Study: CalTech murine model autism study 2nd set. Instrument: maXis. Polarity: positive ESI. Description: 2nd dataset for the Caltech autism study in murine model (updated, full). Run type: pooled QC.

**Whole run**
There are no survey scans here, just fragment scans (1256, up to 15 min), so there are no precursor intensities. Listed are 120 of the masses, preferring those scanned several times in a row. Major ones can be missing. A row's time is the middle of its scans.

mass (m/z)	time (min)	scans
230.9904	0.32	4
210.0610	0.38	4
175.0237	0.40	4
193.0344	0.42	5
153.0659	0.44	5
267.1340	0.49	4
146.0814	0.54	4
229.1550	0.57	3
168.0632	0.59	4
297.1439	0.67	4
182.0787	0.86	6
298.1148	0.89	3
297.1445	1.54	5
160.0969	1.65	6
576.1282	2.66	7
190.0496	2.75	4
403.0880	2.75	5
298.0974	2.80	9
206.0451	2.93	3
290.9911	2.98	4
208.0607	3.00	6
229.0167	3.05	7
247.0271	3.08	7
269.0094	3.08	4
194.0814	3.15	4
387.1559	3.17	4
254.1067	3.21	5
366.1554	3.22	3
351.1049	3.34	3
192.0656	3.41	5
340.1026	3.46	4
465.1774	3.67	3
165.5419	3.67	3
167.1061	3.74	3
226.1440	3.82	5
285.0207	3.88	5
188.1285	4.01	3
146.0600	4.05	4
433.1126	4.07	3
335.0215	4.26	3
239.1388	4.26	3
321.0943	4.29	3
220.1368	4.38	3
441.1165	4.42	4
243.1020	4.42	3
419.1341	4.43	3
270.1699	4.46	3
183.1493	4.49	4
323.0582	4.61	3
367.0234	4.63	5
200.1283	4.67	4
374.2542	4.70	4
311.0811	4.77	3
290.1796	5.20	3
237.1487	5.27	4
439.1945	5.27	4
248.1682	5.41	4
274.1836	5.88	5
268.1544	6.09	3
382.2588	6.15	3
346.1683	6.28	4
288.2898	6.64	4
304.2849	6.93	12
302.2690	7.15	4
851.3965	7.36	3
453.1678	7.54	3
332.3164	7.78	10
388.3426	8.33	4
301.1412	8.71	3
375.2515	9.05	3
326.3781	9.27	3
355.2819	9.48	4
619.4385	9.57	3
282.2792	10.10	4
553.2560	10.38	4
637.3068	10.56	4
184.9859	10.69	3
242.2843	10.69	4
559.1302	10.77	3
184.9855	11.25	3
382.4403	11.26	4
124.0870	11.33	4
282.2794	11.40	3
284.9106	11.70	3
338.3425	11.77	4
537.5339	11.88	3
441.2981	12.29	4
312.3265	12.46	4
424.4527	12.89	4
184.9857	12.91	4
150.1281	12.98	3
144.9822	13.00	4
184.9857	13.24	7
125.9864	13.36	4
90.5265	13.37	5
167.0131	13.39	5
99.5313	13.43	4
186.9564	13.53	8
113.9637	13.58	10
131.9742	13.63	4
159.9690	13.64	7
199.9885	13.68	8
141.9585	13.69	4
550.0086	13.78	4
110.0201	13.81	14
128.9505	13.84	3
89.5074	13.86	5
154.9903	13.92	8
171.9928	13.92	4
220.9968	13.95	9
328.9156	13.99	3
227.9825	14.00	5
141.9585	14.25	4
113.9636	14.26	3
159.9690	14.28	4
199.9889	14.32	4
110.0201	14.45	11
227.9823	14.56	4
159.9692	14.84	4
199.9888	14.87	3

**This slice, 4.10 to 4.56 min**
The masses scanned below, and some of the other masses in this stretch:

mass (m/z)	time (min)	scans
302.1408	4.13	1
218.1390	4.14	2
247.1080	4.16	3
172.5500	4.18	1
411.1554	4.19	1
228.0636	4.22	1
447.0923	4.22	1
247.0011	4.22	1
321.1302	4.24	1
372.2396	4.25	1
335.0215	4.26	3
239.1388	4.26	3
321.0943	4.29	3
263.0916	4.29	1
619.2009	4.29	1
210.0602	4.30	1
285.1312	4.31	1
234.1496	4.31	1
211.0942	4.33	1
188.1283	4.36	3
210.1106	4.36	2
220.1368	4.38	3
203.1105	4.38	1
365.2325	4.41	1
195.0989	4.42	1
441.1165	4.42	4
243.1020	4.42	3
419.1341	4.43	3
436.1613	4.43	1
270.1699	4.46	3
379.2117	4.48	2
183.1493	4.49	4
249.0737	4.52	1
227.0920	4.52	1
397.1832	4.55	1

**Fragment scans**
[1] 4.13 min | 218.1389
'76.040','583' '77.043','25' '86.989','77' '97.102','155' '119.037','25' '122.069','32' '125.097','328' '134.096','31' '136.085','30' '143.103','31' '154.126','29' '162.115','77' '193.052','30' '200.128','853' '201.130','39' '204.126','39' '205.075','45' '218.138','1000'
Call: The ion is C10H20NO4+. Estimated probability 1.00. Likely class: Carboxylic acids and derivatives.
Peak assignments: m/z 76.040 C2H6NO2+ loss of C8H14O2 | m/z 97.102 C7H13+ loss of C3H7NO4 | m/z 125.097 C8H13O+ loss of C2H7NO3 | m/z 200.128 C10H18NO3+ loss of H2O | m/z 218.138 C10H20NO4+ (precursor)

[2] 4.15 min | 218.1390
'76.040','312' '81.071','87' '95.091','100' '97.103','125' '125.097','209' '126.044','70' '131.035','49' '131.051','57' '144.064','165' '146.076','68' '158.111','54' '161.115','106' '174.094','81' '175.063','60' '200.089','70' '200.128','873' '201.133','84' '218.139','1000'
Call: The ion is C10H20NO4+. This scan alone may not settle the call. Estimated probability 0.97.
Peak assignments: m/z 76.040 C2H6NO2+ loss of C8H14O2 | m/z 81.071 C6H9+ loss of C4H11NO4 | m/z 125.097 C8H13O+ loss of C2H7NO3 | m/z 131.035 C5H7O4+ loss of C5H13N | m/z 200.128 C10H18NO3+ loss of H2O | m/z 218.139 C10H20NO4+ (precursor)

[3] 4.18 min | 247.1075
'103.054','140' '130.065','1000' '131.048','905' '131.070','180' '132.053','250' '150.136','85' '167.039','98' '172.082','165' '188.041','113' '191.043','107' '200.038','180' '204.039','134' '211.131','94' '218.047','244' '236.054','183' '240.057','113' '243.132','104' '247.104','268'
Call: Ion C13H15N2O3+, likely [M+H]+ of C13H14N2O3; structure open.

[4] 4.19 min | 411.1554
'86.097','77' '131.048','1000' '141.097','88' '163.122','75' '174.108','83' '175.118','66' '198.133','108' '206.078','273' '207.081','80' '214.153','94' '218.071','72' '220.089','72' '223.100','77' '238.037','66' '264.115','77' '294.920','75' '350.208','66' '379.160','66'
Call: Ion formula probably C22H23N2O6+. Another ion of the same compound would help confirm this. Estimated probability 0.68.
Peak assignments: m/z 86.097 C5H12N+ | m/z 131.048 C9H7O+ | m/z 163.122 C10H15N2+

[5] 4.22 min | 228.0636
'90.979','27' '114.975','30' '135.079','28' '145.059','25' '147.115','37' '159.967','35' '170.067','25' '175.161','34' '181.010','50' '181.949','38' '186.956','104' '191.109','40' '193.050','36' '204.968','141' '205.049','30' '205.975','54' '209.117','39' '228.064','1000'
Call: Ion formula probably C11H11NNaO3+. Another ion of the same compound would help confirm this.

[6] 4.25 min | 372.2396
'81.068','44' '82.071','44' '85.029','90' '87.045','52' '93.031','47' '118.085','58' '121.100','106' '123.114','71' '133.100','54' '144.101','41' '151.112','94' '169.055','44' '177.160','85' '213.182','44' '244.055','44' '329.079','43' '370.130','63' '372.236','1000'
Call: Level 3: CAR 12:2;O2 | C19H33NO6 | [M+H]+. The places of the oxygens and of any double bond are not determined.
Peak assignments: m/z 85.029 C4H5O2+ | m/z 87.045 C4H7O2+ | m/z 121.100 C9H13+ | m/z 133.100 C10H13+ | m/z 144.101 C7H14NO2+ | m/z 151.112 C10H15O+ | m/z 372.236 C19H34NO6+ (precursor)

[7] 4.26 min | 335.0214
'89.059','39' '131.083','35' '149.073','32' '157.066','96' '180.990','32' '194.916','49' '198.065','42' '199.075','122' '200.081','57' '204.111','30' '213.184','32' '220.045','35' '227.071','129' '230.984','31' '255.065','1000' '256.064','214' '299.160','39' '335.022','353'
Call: Ion formula probably C15H11O7S+. Estimated probability 0.60.
Peak assignments: m/z 157.066 C11H9O+ loss of C4H2O6S | m/z 199.075 C13H11O2+ loss of C2O5S | m/z 227.071 C14H11O3+ loss of CO4S | m/z 255.065 C15H11O4+ loss of SO3 | m/z 335.022 C15H11O7S+ (precursor)

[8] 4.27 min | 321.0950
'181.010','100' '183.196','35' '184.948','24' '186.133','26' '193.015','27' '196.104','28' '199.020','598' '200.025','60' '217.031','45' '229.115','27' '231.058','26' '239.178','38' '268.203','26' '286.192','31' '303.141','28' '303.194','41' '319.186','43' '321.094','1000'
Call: Ion formula probably C14H18NaO7+.

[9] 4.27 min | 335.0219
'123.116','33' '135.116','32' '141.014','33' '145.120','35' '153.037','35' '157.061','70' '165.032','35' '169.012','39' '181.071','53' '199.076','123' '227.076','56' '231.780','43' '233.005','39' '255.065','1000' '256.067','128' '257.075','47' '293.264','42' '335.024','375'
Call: Ion C15H11O7S+, likely [M+H]+ of C15H10O7S; structure open. This scan alone may not settle the call. Estimated probability 0.91.
Peak assignments: m/z 199.076 C13H11O2+ loss of C2O5S | m/z 255.065 C15H11O4+ loss of SO3 | m/z 335.024 C15H11O7S+ (precursor)
Candidates for C15H10O7S [M+H]+, with the chance of each: Daidzein 4'-sulfate, O=c1c(-c2ccc(OS(=O)(=O)O)cc2)coc2cc(O)ccc12, p=17% | [3-(4-hydroxyphenyl)-4-oxochromen-7-yl] hydrogen sulfate, O=c1c(-c2ccc(O)cc2)coc2cc(OS(=O)(=O)O)ccc12, p=6% | something else, p=77%

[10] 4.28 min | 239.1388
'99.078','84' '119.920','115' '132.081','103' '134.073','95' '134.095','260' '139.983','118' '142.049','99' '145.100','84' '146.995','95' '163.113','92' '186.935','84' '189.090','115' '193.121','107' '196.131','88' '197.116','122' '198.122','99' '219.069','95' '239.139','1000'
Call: Ion formula probably C12H19N2O3+. This scan alone may not settle the call.

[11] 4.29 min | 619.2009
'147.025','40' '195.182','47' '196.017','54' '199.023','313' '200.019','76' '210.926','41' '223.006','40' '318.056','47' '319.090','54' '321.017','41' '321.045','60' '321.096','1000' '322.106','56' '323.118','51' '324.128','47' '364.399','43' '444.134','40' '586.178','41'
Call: Ion formula probably C28H36NaO14+. Estimated probability 0.51.
Peak assignments: m/z 319.090 C9H19O12+

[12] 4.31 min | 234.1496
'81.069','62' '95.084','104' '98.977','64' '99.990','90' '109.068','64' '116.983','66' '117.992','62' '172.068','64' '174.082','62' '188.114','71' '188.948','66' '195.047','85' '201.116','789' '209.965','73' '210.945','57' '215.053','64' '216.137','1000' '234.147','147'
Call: The ion is C14H20NO2+. Estimated probability 0.97.
Peak assignments: m/z 201.116 C13H15NO+• | m/z 216.137 C14H18NO+ loss of H2O | m/z 234.147 C14H20NO2+ (precursor)

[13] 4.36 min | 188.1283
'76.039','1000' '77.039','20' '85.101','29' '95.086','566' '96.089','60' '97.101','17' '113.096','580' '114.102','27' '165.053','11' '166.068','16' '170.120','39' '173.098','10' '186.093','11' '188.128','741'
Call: Ion C9H18NO3+, likely [M+H]+ of C9H17NO3; structure open. Estimated probability 0.98. Likely class: Carboxylic acids and derivatives.
Peak assignments: m/z 76.039 C2H6NO2+ loss of C7H12O | m/z 95.086 C7H11+ loss of C2H7NO3 | m/z 113.096 C7H13O+ loss of C2H5NO2 | m/z 188.128 C9H18NO3+ (precursor)
Candidates for C9H17NO3 [M+H]+, with the chance of each: N-Heptanoylglycine, CCCCCCC(=O)NCC(=O)O, p=8% | 4-methylhexanoylglycine, CCC(C)CCC(=O)NCC(=O)O, p=3% | something else, p=89%

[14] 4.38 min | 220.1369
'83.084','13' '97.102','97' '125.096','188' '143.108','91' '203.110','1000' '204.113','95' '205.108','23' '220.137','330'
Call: Ion formula probably C10H22NO2S+. Another ion of the same compound would help confirm this. Estimated probability 0.56.
Peak assignments: m/z 97.102 C7H13+ loss of C3H9NO2S | m/z 125.096 C8H13O+ | m/z 143.108 C8H15O2+ loss of C2H7NS | m/z 203.110 C10H19O2S+ loss of NH3 | m/z 220.137 C10H22NO2S+ (precursor)

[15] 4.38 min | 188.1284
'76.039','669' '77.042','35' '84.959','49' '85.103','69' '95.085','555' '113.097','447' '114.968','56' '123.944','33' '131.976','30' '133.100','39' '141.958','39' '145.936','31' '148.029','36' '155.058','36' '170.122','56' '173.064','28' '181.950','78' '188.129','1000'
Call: Ion formula probably C9H18NO3+. This spectrum alone may not be enough to confirm it. Estimated probability 0.64.
Peak assignments: m/z 76.039 C2H6NO2+ loss of C7H12O | m/z 95.085 C7H11+ loss of C2H7NO3 | m/z 113.097 C7H13O+ loss of C2H5NO2 | m/z 188.129 C9H18NO3+ (precursor)

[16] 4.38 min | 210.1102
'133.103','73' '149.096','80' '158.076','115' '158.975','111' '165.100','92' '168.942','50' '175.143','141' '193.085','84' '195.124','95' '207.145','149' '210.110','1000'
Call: Comes out with scan 13, and the two masses fit one molecule, C9H17NO3, as [M+H]+ there and [M+Na]+ here. That would make the ion C9H17NNaO3+.

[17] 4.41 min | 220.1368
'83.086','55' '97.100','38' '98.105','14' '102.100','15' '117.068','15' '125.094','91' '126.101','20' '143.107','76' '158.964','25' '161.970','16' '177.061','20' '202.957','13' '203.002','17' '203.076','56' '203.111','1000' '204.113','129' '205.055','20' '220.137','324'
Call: Ion formula probably C10H22NO2S+. Another ion of the same compound would help confirm this. Estimated probability 0.68.
Peak assignments: m/z 83.086 C6H11+ loss of C4H11NO2S | m/z 143.107 C8H15O2+ loss of C2H7NS | m/z 203.111 C10H19O2S+ loss of NH3 | m/z 220.137 C10H22NO2S+ (precursor)

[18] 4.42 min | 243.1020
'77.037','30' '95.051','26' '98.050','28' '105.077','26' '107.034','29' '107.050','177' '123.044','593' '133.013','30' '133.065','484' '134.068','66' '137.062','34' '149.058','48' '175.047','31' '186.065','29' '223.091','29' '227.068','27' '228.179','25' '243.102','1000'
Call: The ion is C15H15O3+. Possibly formed in the source. Estimated probability 0.95.
Peak assignments: m/z 107.050 C7H7O+ loss of C8H8O2 | m/z 123.044 C7H7O2+ loss of C8H8O | m/z 133.065 C9H9O+ loss of C6H6O2 | m/z 243.102 C15H15O3+ (precursor)

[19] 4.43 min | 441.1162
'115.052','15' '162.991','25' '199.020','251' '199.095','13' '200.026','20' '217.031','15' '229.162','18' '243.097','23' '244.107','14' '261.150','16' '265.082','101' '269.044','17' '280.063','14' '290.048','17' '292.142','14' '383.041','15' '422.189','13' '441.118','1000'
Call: Ion formula probably C21H22NaO9+. Estimated probability 0.84.
Peak assignments: m/z 199.020 C6H8NaO6+ | m/z 217.031 C6H10NaO7+ | m/z 441.118 C21H22NaO9+ (precursor)

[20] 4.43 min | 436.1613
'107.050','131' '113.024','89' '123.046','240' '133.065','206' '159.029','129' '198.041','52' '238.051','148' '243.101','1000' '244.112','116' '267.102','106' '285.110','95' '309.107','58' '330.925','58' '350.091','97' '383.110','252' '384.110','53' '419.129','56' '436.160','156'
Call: Ion C21H26NO9+, likely [M+NH4]+ of C21H22O9; structure open. Estimated probability 0.83.
Peak assignments: m/z 107.050 C7H7O+ | m/z 113.024 C5H5O3+ | m/z 133.065 C9H9O+ | m/z 159.029 C6H7O5+ | m/z 198.041 C8H8NO5+ | m/z 238.051 C14H8NO3+ | m/z 243.101 C15H15O3+ loss of C6H11NO6 | m/z 244.112 C18H14N+ | m/z 267.102 C17H15O3+ loss of C4H11NO6 | m/z 436.160 C21H26NO9+ (precursor)
Candidates for C21H22O9 [M+NH4]+, with the chance of each: Equol 7-O-glucuronide, O=C(O)C1OC(Oc2ccc3c(c2)OCC(c2ccc(O)cc2)C3)C(O)C(O)C1O, p=29% | something else, p=71%

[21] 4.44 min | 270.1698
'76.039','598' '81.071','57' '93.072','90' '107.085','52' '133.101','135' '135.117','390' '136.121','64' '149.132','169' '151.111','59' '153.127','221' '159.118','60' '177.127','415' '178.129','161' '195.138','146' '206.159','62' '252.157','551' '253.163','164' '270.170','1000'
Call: Ion C14H24NO4+, likely [M+H]+ of C14H23NO4; structure open. Estimated probability 0.87.
Peak assignments: m/z 76.039 C2H6NO2+ loss of C12H18O2 | m/z 81.071 C6H9+ loss of C8H15NO4 | m/z 107.085 C8H11+ loss of C6H13NO4 | m/z 133.101 C10H13+ loss of C4H11NO4 | m/z 135.117 C10H15+ loss of C4H9NO4 | m/z 149.132 C11H17+ loss of C3H7NO4 | m/z 151.111 C10H15O+ loss of C4H9NO3 | m/z 153.127 C10H17O+ loss of C4H7NO3 | m/z 159.118 C12H15+ | m/z 177.127 C12H17O+ loss of C2H7NO3 | m/z 195.138 C12H19O2+ loss of C2H5NO2 | m/z 270.170 C14H24NO4+ (precursor)

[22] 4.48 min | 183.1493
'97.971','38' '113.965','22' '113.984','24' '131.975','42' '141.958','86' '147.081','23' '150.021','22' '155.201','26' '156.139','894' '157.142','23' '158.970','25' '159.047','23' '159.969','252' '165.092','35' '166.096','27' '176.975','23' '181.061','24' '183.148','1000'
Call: Ion C10H19N2O+, likely [M+H]+ of C10H18N2O; structure open. Estimated probability 0.89.
Peak assignments: m/z 156.139 C9H18NO+ loss of HCN | m/z 183.148 C10H19N2O+ (precursor)

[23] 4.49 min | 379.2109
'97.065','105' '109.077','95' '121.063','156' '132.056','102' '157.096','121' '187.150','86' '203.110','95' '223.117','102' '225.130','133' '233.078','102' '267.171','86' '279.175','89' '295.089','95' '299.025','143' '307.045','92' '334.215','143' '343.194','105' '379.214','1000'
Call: Ion formula probably C21H31O6+.

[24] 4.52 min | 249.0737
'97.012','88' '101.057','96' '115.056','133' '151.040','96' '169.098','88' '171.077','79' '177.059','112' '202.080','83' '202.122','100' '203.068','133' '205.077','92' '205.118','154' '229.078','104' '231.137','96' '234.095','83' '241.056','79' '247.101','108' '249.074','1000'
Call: Ion formula probably C11H14NaO5+. Another ion of the same compound would help confirm this.

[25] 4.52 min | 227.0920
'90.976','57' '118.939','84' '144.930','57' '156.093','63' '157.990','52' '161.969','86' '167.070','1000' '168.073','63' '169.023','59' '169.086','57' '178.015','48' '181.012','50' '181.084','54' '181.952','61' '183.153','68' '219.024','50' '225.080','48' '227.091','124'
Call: Ion C11H15O5+, likely [M+H]+ of C11H14O5; structure open. Estimated probability 0.72.
Peak assignments: m/z 167.070 C9H11O3+ loss of C2H4O2 | m/z 169.086 C9H13O3+ loss of C2H2O2 | m/z 227.091 C11H15O5+ (precursor)
Candidates for C11H14O5 [M+H]+, with the chance of each: 3-(3,4-dihydroxy-5-methoxyphenyl)butanoic acid, COc1cc(C(C)CC(=O)O)cc(O)c1O, p=12% | 3-(3-hydroxy-2,4-dimethoxyphenyl)propanoic acid, COc1ccc(CCC(=O)O)c(OC)c1O, p=3% | something else, p=85%

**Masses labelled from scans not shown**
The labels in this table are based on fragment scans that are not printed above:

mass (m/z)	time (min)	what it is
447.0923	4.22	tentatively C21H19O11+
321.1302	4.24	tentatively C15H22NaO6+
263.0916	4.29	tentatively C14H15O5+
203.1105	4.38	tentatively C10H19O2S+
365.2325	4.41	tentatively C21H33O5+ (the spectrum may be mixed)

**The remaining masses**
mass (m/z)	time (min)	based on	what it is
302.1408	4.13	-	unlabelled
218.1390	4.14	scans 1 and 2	C10H20NO4+
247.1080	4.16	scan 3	probably C13H14N2O3 [M+H]+
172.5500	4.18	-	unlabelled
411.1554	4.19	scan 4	tentatively C22H23N2O6+
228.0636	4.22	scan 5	tentatively C11H11NNaO3+
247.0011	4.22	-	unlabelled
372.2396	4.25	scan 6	CAR 12:2;O2, C19H33NO6 [M+H]+
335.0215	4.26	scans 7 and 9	probably C15H10O7S [M+H]+
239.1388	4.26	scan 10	tentatively C12H19N2O3+
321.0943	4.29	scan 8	tentatively C14H18NaO7+
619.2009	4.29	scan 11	tentatively C28H36NaO14+
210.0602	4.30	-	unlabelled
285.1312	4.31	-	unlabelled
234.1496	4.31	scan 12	C14H20NO2+
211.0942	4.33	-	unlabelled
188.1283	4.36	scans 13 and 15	probably C9H17NO3 [M+H]+
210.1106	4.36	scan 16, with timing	probably [M+Na]+ of the molecule that gives 188.1283 (C9H17NO3)
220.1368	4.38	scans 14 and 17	tentatively C10H22NO2S+
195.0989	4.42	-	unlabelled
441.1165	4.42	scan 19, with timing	probably [M+Na]+ of the molecule that gives 436.1613 (C21H22O9)
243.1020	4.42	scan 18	probably C15H15O3+
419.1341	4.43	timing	probably [M+H]+ of the molecule that gives 436.1613 (C21H22O9)
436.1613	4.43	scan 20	probably C21H22O9 [M+NH4]+
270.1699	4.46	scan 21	probably C14H23NO4 [M+H]+
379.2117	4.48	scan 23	tentatively C21H31O6+
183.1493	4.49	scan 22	probably C10H18N2O [M+H]+
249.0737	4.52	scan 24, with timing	probably [M+Na]+ of the molecule that gives 227.0920 (C11H14O5)
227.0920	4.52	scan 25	probably C11H14O5 [M+H]+
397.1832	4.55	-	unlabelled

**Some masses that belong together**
- At 4.36 min, 2 masses probably come from one molecule, C9H17NO3: 188.1283 [M+H]+ and 210.1106 [M+Na]+.
- At 4.43 min, 3 masses probably come from one molecule, C21H22O9: 436.1613 [M+NH4]+, 419.1341 [M+H]+ and 441.1165 [M+Na]+.
- At 4.52 min, 2 masses probably come from one molecule, C11H14O5: 227.0920 [M+H]+ and 249.0737 [M+Na]+.